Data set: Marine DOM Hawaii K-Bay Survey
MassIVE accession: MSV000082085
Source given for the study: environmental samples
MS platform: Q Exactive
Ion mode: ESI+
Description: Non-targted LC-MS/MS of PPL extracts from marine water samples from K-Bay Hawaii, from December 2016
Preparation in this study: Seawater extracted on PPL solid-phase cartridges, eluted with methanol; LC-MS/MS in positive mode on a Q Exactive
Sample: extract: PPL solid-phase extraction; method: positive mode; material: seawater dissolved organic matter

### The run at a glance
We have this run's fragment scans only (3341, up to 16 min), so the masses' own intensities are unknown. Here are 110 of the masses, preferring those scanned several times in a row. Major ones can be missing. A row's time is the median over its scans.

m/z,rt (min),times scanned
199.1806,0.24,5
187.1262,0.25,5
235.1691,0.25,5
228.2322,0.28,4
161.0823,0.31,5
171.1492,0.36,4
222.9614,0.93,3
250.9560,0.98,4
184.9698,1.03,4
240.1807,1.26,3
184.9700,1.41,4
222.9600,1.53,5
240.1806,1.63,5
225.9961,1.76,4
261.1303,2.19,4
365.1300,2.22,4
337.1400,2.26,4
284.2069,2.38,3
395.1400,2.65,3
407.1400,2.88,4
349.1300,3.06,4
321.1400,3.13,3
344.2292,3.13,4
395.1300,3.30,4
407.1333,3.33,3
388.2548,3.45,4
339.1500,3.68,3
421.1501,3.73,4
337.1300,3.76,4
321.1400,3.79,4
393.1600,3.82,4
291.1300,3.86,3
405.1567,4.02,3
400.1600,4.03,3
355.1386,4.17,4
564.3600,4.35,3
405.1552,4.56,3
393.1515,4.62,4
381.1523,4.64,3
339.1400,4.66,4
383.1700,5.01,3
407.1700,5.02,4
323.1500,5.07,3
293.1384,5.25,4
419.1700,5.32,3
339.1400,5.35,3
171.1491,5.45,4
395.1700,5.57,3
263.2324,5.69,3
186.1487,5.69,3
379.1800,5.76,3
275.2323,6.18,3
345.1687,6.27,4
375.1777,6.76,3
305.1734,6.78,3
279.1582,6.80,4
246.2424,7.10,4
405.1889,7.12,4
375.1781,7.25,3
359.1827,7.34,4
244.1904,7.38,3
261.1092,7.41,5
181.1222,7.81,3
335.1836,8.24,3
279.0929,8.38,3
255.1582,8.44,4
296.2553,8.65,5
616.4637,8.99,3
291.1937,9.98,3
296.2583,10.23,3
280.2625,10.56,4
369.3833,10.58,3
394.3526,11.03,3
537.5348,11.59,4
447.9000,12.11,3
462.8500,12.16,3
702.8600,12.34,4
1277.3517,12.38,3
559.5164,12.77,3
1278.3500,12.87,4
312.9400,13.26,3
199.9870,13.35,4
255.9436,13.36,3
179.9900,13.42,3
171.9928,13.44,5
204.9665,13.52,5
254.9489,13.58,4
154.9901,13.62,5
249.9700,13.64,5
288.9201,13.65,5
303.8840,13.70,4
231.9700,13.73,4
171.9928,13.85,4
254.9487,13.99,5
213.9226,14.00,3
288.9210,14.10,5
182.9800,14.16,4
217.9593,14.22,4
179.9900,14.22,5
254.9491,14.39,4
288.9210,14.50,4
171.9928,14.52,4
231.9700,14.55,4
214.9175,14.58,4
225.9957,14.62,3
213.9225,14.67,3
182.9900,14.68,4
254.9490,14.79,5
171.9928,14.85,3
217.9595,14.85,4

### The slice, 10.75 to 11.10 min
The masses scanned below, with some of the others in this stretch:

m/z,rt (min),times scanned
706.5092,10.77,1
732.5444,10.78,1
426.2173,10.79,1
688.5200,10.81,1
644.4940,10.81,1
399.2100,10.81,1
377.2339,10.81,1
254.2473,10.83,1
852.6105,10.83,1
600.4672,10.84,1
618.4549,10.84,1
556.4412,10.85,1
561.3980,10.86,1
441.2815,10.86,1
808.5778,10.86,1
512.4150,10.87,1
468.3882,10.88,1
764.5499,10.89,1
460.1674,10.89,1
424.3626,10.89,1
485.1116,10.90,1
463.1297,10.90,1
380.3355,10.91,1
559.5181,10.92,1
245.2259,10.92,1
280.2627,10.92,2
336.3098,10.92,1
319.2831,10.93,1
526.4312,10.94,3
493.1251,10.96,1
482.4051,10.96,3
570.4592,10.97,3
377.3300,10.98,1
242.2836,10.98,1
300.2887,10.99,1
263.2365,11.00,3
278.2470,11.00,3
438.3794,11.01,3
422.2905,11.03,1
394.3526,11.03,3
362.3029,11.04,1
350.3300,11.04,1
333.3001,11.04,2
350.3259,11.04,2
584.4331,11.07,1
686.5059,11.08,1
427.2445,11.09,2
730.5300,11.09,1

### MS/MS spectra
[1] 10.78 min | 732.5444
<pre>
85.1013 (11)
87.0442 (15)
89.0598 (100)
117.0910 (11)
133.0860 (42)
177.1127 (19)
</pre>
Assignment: Tentatively CCCCCCCCCCCCOCCOCCOCCOCCOCCOCCOCCOCCOCCOCCOCCOCCO or a related isomer (C36H74O13, [M+NH4]+). Likely class: Organooxygen compounds.
Assigned peaks:
- 85.1013 C6H13+
- 87.0442 C4H7O2+
- 89.0598 C4H9O2+
- 117.0910 C6H13O2+
- 133.0860 C6H13O3+
- 177.1127 C8H17O4+

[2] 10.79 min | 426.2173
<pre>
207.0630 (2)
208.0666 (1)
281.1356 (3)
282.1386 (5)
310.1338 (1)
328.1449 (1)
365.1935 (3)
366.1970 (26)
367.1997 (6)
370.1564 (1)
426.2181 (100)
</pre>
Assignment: Tentative composition C27H28N3O2+.
Assigned peaks:
- 282.1386 C22H18+•
- 310.1338 C21H16N3+
- 328.1449 C21H18N3O+ (C6H10O lost)
- 366.1970 C25H24N3+ (C2H4O2 lost)
- 370.1564 C23H20N3O2+ (C4H8 lost)
- 426.2181 C27H28N3O2+ (precursor)

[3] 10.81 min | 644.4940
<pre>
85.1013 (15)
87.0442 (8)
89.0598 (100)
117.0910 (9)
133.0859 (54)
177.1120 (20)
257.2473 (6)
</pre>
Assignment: Tentatively CCCCCCCCCCCCOCCOCCOCCOCCOCCOCCOCCOCCOCCOCCO or a related isomer (C32H66O11, [M+NH4]+). Likely class: Organooxygen compounds.
Assigned peaks:
- 85.1013 C6H13+
- 87.0442 C4H7O2+
- 89.0598 C4H9O2+
- 117.0910 C6H13O2+
- 133.0859 C6H13O3+
- 177.1120 C8H17O4+
- 257.2473 C16H33O2+

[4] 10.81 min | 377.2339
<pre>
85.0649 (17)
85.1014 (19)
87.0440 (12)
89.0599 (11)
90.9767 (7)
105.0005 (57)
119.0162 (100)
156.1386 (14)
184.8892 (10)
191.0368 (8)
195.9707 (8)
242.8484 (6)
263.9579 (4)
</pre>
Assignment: Likely formula C19H36O5S ([M+H]+, ion C19H37O5S+). Likely class: Carboxylic acids and derivatives.
Assigned peaks:
- 85.0649 C5H9O+
- 85.1014 C6H13+
- 87.0440 C4H7O2+
- 105.0005 C3H5O2S+
- 119.0162 C4H7O2S+
- 191.0368 C7H11O4S+

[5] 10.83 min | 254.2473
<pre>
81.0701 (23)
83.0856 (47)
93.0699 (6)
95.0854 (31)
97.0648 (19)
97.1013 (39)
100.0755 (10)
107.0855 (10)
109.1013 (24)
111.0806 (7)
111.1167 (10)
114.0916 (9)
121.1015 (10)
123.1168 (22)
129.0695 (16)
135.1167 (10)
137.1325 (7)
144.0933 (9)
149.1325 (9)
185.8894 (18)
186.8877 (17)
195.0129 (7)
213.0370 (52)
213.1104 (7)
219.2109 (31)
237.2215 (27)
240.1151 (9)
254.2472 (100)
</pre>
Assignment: Ion formula C16H32NO+; adduct and structure open.
Assigned peaks:
- 81.0701 C6H9+
- 83.0856 C6H11+
- 93.0699 C7H9+
- 95.0854 C7H11+
- 97.0648 C6H9O+
- 97.1013 C7H13+
- 100.0755 C5H10NO+
- 107.0855 C8H11+
- 109.1013 C8H13+
- 111.0806 C7H11O+
- 111.1167 C8H15+
- 114.0916 C6H12NO+
- 121.1015 C9H13+
- 123.1168 C9H15+
- 135.1167 C10H15+
- 137.1325 C10H17+
- 219.2109 C16H27+ (H2O + NH3 lost)
- 237.2215 C16H29O+ (NH3 lost)
- 254.2472 C16H32NO+ (precursor)

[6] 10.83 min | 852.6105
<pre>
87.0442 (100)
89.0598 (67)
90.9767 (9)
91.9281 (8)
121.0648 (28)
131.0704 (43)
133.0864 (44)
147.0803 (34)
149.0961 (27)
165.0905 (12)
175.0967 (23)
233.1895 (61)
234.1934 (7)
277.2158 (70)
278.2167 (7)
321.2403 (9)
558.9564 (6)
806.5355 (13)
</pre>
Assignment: Tentative composition C44H86NO14+.
Assigned peaks:
- 87.0442 C4H7O2+
- 89.0598 C4H9O2+
- 121.0648 C8H9O+
- 131.0704 C6H11O3+
- 133.0864 C6H13O3+
- 147.0803 C10H11O+
- 149.0961 C10H13O+
- 165.0905 C10H13O2+
- 175.0967 C8H15O4+
- 233.1895 C16H25O+
- 277.2158 C18H29O2+
- 806.5355 C42H78O14+•

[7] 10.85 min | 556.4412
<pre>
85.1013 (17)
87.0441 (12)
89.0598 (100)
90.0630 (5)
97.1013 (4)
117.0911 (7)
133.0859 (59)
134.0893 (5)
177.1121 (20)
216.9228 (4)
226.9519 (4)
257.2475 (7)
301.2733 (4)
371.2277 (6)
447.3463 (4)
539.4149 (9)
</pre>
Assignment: Tentatively Octaethylene glycol monododecyl ether, CCCCCCCCCCCCOCCOCCOCCOCCOCCOCCOCCOCCO or a related isomer (C28H58O9, [M+NH4]+). Likely class: Organooxygen compounds.
Assigned peaks:
- 85.1013 C6H13+
- 87.0441 C4H7O2+
- 89.0598 C4H9O2+
- 97.1013 C7H13+
- 117.0911 C6H13O2+
- 133.0859 C6H13O3+
- 177.1121 C8H17O4+
- 257.2475 C16H33O2+
- 301.2733 C18H37O3+
- 371.2277 C16H35O9+
- 539.4149 C28H59O9+ (NH3 lost)

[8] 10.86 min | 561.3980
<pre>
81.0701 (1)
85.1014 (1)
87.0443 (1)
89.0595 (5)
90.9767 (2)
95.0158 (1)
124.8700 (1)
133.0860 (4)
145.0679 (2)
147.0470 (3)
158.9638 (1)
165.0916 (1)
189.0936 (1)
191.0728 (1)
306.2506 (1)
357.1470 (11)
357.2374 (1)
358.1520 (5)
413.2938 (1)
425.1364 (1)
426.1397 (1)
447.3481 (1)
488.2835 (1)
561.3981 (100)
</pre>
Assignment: Elutes with scan 7, and the two masses fit one molecule, C28H58O9, as [M+NH4]+ there and [M+Na]+ here. The ion is then C28H58NaO9+.

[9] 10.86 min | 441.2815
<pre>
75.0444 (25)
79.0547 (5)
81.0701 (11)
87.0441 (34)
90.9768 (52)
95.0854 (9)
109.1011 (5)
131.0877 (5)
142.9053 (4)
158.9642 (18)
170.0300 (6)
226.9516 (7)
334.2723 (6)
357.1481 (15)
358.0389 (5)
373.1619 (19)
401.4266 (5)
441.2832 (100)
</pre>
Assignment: Ion formula C22H42NaO7+; adduct and structure open. This ion alone may not settle the call.

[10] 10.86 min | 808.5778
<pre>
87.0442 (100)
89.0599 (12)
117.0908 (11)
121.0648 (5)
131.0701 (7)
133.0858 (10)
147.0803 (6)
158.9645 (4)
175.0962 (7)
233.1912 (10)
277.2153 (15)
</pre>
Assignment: Likely formula C42H78O13 ([M+NH4]+, ion C42H82NO13+).
Assigned peaks:
- 87.0442 C4H7O2+
- 89.0599 C4H9O2+
- 117.0908 C6H13O2+
- 121.0648 C8H9O+
- 131.0701 C6H11O3+
- 133.0858 C6H13O3+
- 147.0803 C10H11O+
- 175.0962 C8H15O4+
- 233.1912 C16H25O+
- 277.2153 C18H29O2+
Candidates for C42H78O13 [M+NH4]+, with the chance of each:
- CCCCCCCCc1ccc(OCCOCCOCCOCCOCCOCCOCCOCCOCCOCCOCCOCCOCCCC)cc1 (0.07)
- CC(C)CCCCC(CC(C)C)c1ccc(OCCOCCOCCOCCOCCOCCOCCOCCOCCOCCOCCOCCO)cc1 (0.03)
- not listed (0.90)

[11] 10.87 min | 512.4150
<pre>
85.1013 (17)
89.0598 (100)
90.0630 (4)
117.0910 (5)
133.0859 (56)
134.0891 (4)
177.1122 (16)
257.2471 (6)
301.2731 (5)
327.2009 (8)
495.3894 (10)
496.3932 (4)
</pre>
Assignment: Likely Dodecylheptaglycol, CCCCCCCCCCCCOCCOCCOCCOCCOCCOCCOCCO or a close isomer (C26H54O8, [M+NH4]+). Likely class: Organooxygen compounds.
Assigned peaks:
- 85.1013 C6H13+
- 89.0598 C4H9O2+
- 117.0910 C6H13O2+
- 133.0859 C6H13O3+
- 177.1122 C8H17O4+
- 257.2471 C16H33O2+
- 327.2009 C14H31O8+
- 495.3894 C26H55O8+ (NH3 lost)

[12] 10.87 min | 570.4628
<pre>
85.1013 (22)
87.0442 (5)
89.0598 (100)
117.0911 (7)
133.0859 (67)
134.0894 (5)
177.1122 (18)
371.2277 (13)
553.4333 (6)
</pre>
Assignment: By mass alone: 89.0598 C4H9O2+, 87.0442 C4H7O2+, 85.1013 C6H13+. Possible markers: 89.0598 (polyethylene glycol unit). No formula scored well. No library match.

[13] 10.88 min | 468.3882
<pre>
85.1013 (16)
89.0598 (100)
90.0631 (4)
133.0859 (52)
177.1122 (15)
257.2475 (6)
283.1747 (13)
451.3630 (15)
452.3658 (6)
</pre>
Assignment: Likely formula C24H50O7 ([M+NH4]+, ion C24H54NO7+). Likely class: Organooxygen compounds.
Assigned peaks:
- 85.1013 C6H13+
- 257.2475 C16H33O2+
- 283.1747 C12H27O7+
- 451.3630 C24H51O7+ (NH3 lost)
Candidates for C24H50O7 [M+NH4]+, with the chance of each:
- Hexaethylene glycol monododecyl ether, CCCCCCCCCCCCOCCOCCOCCOCCOCCOCCO (0.38)
- CCCCCCCCCCC(C)OCCOCCOCCOCCOCCOCCO (in silico) (0.05)
- not listed (0.57)

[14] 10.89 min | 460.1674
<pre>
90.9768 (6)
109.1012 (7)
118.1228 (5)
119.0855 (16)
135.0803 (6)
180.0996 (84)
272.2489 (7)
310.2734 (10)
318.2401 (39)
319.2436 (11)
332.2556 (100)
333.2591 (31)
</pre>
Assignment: By mass alone: 119.0855 C9H11+, 118.1228 C6H16NO+, 109.1012 C8H13+. No formula scored well. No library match.

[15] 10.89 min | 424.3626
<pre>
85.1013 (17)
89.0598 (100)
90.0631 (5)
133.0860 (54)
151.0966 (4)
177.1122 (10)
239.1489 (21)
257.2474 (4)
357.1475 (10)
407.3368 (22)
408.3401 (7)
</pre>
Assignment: Likely Laureth-5, CCCCCCCCCCCCOCCOCCOCCOCCOCCO or a close isomer (C22H46O6, [M+NH4]+). Likely class: Organooxygen compounds.
Assigned peaks:
- 85.1013 C6H13+
- 151.0966 C6H15O4+
- 239.1489 C10H23O6+
- 407.3368 C22H47O6+ (NH3 lost)

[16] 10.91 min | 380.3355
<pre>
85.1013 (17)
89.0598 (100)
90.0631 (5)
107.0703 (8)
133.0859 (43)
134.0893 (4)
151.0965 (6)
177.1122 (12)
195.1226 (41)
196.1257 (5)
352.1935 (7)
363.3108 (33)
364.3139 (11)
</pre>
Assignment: Likely 3,6,9,12-Tetraoxatetracosan-1-ol, CCCCCCCCCCCCOCCOCCOCCOCCO or a close isomer (C20H42O5, [M+NH4]+). Likely class: Organooxygen compounds.
Assigned peaks:
- 85.1013 C6H13+
- 107.0703 C4H11O3+
- 151.0965 C6H15O4+
- 195.1226 C8H19O5+
- 363.3108 C20H43O5+ (NH3 lost)

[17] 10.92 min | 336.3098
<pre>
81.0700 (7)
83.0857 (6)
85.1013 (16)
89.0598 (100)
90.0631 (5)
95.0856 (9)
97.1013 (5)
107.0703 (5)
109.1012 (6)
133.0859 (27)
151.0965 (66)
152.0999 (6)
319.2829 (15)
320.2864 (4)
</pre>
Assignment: Likely Triethylene Glycol Monododecyl Ether, CCCCCCCCCCCCOCCOCCOCCO or a close isomer (C18H38O4, [M+NH4]+).
Assigned peaks:
- 81.0700 C6H9+
- 83.0857 C6H11+
- 85.1013 C6H13+
- 95.0856 C7H11+
- 97.1013 C7H13+
- 107.0703 C4H11O3+
- 109.1012 C8H13+
- 151.0965 C6H15O4+
- 319.2829 C18H39O4+ (NH3 lost)

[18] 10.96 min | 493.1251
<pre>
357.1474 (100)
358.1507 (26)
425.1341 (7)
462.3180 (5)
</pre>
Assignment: Tentative formulas, best first: C20H26N2NaO9S+ 0.12. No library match.

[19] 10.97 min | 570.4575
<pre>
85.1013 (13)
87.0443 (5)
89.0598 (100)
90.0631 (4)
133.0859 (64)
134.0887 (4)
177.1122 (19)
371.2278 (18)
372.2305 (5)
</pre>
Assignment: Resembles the [M+NH4]+ spectrum of Polidocanol (CCCCCCCCCCCCOCCOCCOCCOCCOCCOCCOCCOCCOCCO, m/z 600.4681); the precursor differs by -CH2O. So [M+NH4]+ of C29H60O9. The link is tentative.
Assigned peaks:
- 85.1013 C6H13+
- 87.0443 C4H7O2+
- 89.0598 C4H9O2+
- 133.0859 C6H13O3+
- 177.1122 C8H17O4+
- 371.2278 C16H35O9+

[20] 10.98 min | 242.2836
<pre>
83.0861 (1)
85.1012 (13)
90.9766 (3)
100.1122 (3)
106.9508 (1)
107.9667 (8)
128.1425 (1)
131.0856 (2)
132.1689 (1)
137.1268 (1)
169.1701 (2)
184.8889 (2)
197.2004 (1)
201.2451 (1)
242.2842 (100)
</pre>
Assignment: Ion formula C16H36N+; adduct and structure open.

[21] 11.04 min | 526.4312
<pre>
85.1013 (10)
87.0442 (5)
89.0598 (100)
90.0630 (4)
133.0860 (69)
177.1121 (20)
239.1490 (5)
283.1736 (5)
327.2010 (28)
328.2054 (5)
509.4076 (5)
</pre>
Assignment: Likely formula C27H56O8 ([M+NH4]+, ion C27H60NO8+). Likely class: Organooxygen compounds.
Assigned peaks:
- 85.1013 C6H13+
- 87.0442 C4H7O2+
- 239.1490 C10H23O6+
- 283.1736 C12H27O7+
- 327.2010 C14H31O8+
- 509.4076 C27H57O8+ (NH3 lost)
Candidates for C27H56O8 [M+NH4]+, with the chance of each:
- CCCCCCCCCCCCCOCCOCCOCCOCCOCCOCCOCCO (0.19)
- CCCCCCCCCCCC(C)OCCOCCOCCOCCOCCOCCOCCO (in silico) (0.10)
- not listed (0.71)

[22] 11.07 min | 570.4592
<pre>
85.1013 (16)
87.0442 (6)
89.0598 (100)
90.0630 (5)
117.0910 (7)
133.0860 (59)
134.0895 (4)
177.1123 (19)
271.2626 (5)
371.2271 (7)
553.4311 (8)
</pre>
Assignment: Level 3: related to the [M+NH4]+ ion of Polidocanol, CCCCCCCCCCCCOCCOCCOCCOCCOCCOCCOCCOCCOCCO, with -CH2O (-30.0106 Da). Likely C29H60O9, observed as [M+NH4]+. The formula is firmer than the structure.
Assigned peaks:
- 85.1013 C6H13+
- 87.0442 C4H7O2+
- 89.0598 C4H9O2+
- 117.0910 C6H13O2+
- 133.0860 C6H13O3+
- 177.1123 C8H17O4+
- 271.2626 C17H35O2+
- 371.2271 C16H35O9+
- 553.4311 C29H61O9+ (NH3 lost)

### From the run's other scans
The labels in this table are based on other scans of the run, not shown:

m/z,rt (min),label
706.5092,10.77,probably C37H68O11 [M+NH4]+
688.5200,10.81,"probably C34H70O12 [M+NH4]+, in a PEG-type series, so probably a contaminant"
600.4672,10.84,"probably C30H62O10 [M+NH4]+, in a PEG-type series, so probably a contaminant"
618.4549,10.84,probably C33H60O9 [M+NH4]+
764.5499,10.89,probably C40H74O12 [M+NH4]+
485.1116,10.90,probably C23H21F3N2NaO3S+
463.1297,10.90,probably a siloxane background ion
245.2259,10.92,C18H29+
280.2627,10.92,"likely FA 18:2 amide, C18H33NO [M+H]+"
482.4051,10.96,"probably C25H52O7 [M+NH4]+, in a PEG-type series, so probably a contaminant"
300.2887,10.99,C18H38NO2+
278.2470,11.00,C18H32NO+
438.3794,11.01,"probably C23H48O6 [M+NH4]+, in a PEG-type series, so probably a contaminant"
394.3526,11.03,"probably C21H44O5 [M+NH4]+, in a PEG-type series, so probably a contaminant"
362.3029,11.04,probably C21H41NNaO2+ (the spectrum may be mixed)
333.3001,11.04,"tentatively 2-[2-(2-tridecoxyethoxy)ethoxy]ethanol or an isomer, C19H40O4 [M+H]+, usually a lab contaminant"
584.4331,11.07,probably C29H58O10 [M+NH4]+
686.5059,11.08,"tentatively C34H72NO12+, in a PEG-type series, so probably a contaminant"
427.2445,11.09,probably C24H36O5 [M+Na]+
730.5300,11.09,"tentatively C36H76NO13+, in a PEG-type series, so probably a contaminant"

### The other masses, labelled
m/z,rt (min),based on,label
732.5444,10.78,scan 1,"tentatively CCCCCCCCCCCCOCCOCCOCCOCCOCCOCCOCCOCCOCCOCCOCCOCCO or an isomer, C36H74O13 [M+NH4]+, usually a lab contaminant"
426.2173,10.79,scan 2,tentatively C27H28N3O2+
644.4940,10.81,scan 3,"tentatively CCCCCCCCCCCCOCCOCCOCCOCCOCCOCCOCCOCCOCCOCCO or an isomer, C32H66O11 [M+NH4]+, usually a lab contaminant"
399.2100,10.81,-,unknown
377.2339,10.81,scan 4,probably C19H36O5S [M+H]+
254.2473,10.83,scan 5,C16H32NO+
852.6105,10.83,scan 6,tentatively C44H86NO14+
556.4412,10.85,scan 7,"tentatively Octaethylene glycol monododecyl ether or an isomer, C28H58O9 [M+NH4]+, usually a lab contaminant"
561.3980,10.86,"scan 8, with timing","probably [M+Na]+ of the molecule that gives 556.4412 (tentatively Octaethylene glycol monododecyl ether or an isomer), usually a lab contaminant"
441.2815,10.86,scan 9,probably C22H42NaO7+
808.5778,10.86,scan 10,probably C42H78O13 [M+NH4]+
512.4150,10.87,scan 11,"likely Dodecylheptaglycol or an isomer, C26H54O8 [M+NH4]+, usually a lab contaminant"
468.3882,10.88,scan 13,"probably C24H50O7 [M+NH4]+, in a PEG-type series, so probably a contaminant"
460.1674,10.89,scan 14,unknown
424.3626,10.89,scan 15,"likely Laureth-5 or an isomer, C22H46O6 [M+NH4]+, usually a lab contaminant"
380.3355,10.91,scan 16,"likely 3,6,9,12-Tetraoxatetracosan-1-ol or an isomer, C20H42O5 [M+NH4]+, usually a lab contaminant"
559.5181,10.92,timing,probably [2M+H]+ of the molecule that gives 280.2627 (likely FA 18:2 amide)
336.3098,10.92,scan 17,"likely Triethylene Glycol Monododecyl Ether or an isomer, C18H38O4 [M+NH4]+, usually a lab contaminant"
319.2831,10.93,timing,"probably [M+H]+ of the molecule that gives 336.3098 (likely Triethylene Glycol Monododecyl Ether or an isomer), usually a lab contaminant"
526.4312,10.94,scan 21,"probably C27H56O8 [M+NH4]+, in a PEG-type series, so probably a contaminant"
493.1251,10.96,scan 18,unknown
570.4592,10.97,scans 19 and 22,"probably C29H60O9 [M+NH4]+, in a PEG-type series, so probably a contaminant"
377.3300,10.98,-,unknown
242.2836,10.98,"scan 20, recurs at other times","probably C16H36N+ (perhaps background, or a peak's tail)"
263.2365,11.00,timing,probably [M+H-NH3]+ of the molecule that gives 280.2627 (likely FA 18:2 amide)
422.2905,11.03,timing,probably [M+NH4]+ of the molecule that gives 427.2445 (C24H36O5)
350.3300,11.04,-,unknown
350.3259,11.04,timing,"probably [M+NH4]+ of the molecule that gives 333.3001 (tentatively 2-[2-(2-tridecoxyethoxy)ethoxy]ethanol or an isomer), usually a lab contaminant"

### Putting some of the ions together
- At 10.85 min, 2 masses probably come from one molecule, tentatively Octaethylene glycol monododecyl ether or an isomer (C28H58O9), usually a lab contaminant: 556.4412 [M+NH4]+ and 561.3980 [M+Na]+.
- At 10.92 min, 3 masses probably come from one molecule, likely FA 18:2 amide (C18H33NO): 280.2627 [M+H]+, 559.5181 [2M+H]+ and 263.2365 [M+H-NH3]+.
- At 10.92 min, 2 masses probably come from one molecule, likely Triethylene Glycol Monododecyl Ether or an isomer (C18H38O4), usually a lab contaminant: 336.3098 [M+NH4]+ and 319.2831 [M+H]+.
- At 11.04 min, 2 masses probably come from one molecule, tentatively 2-[2-(2-tridecoxyethoxy)ethoxy]ethanol or an isomer (C19H40O4), usually a lab contaminant: 333.3001 [M+H]+ and 350.3259 [M+NH4]+.
- At 11.09 min, 2 masses probably come from one molecule, C24H36O5: 427.2445 [M+Na]+ and 422.2905 [M+NH4]+.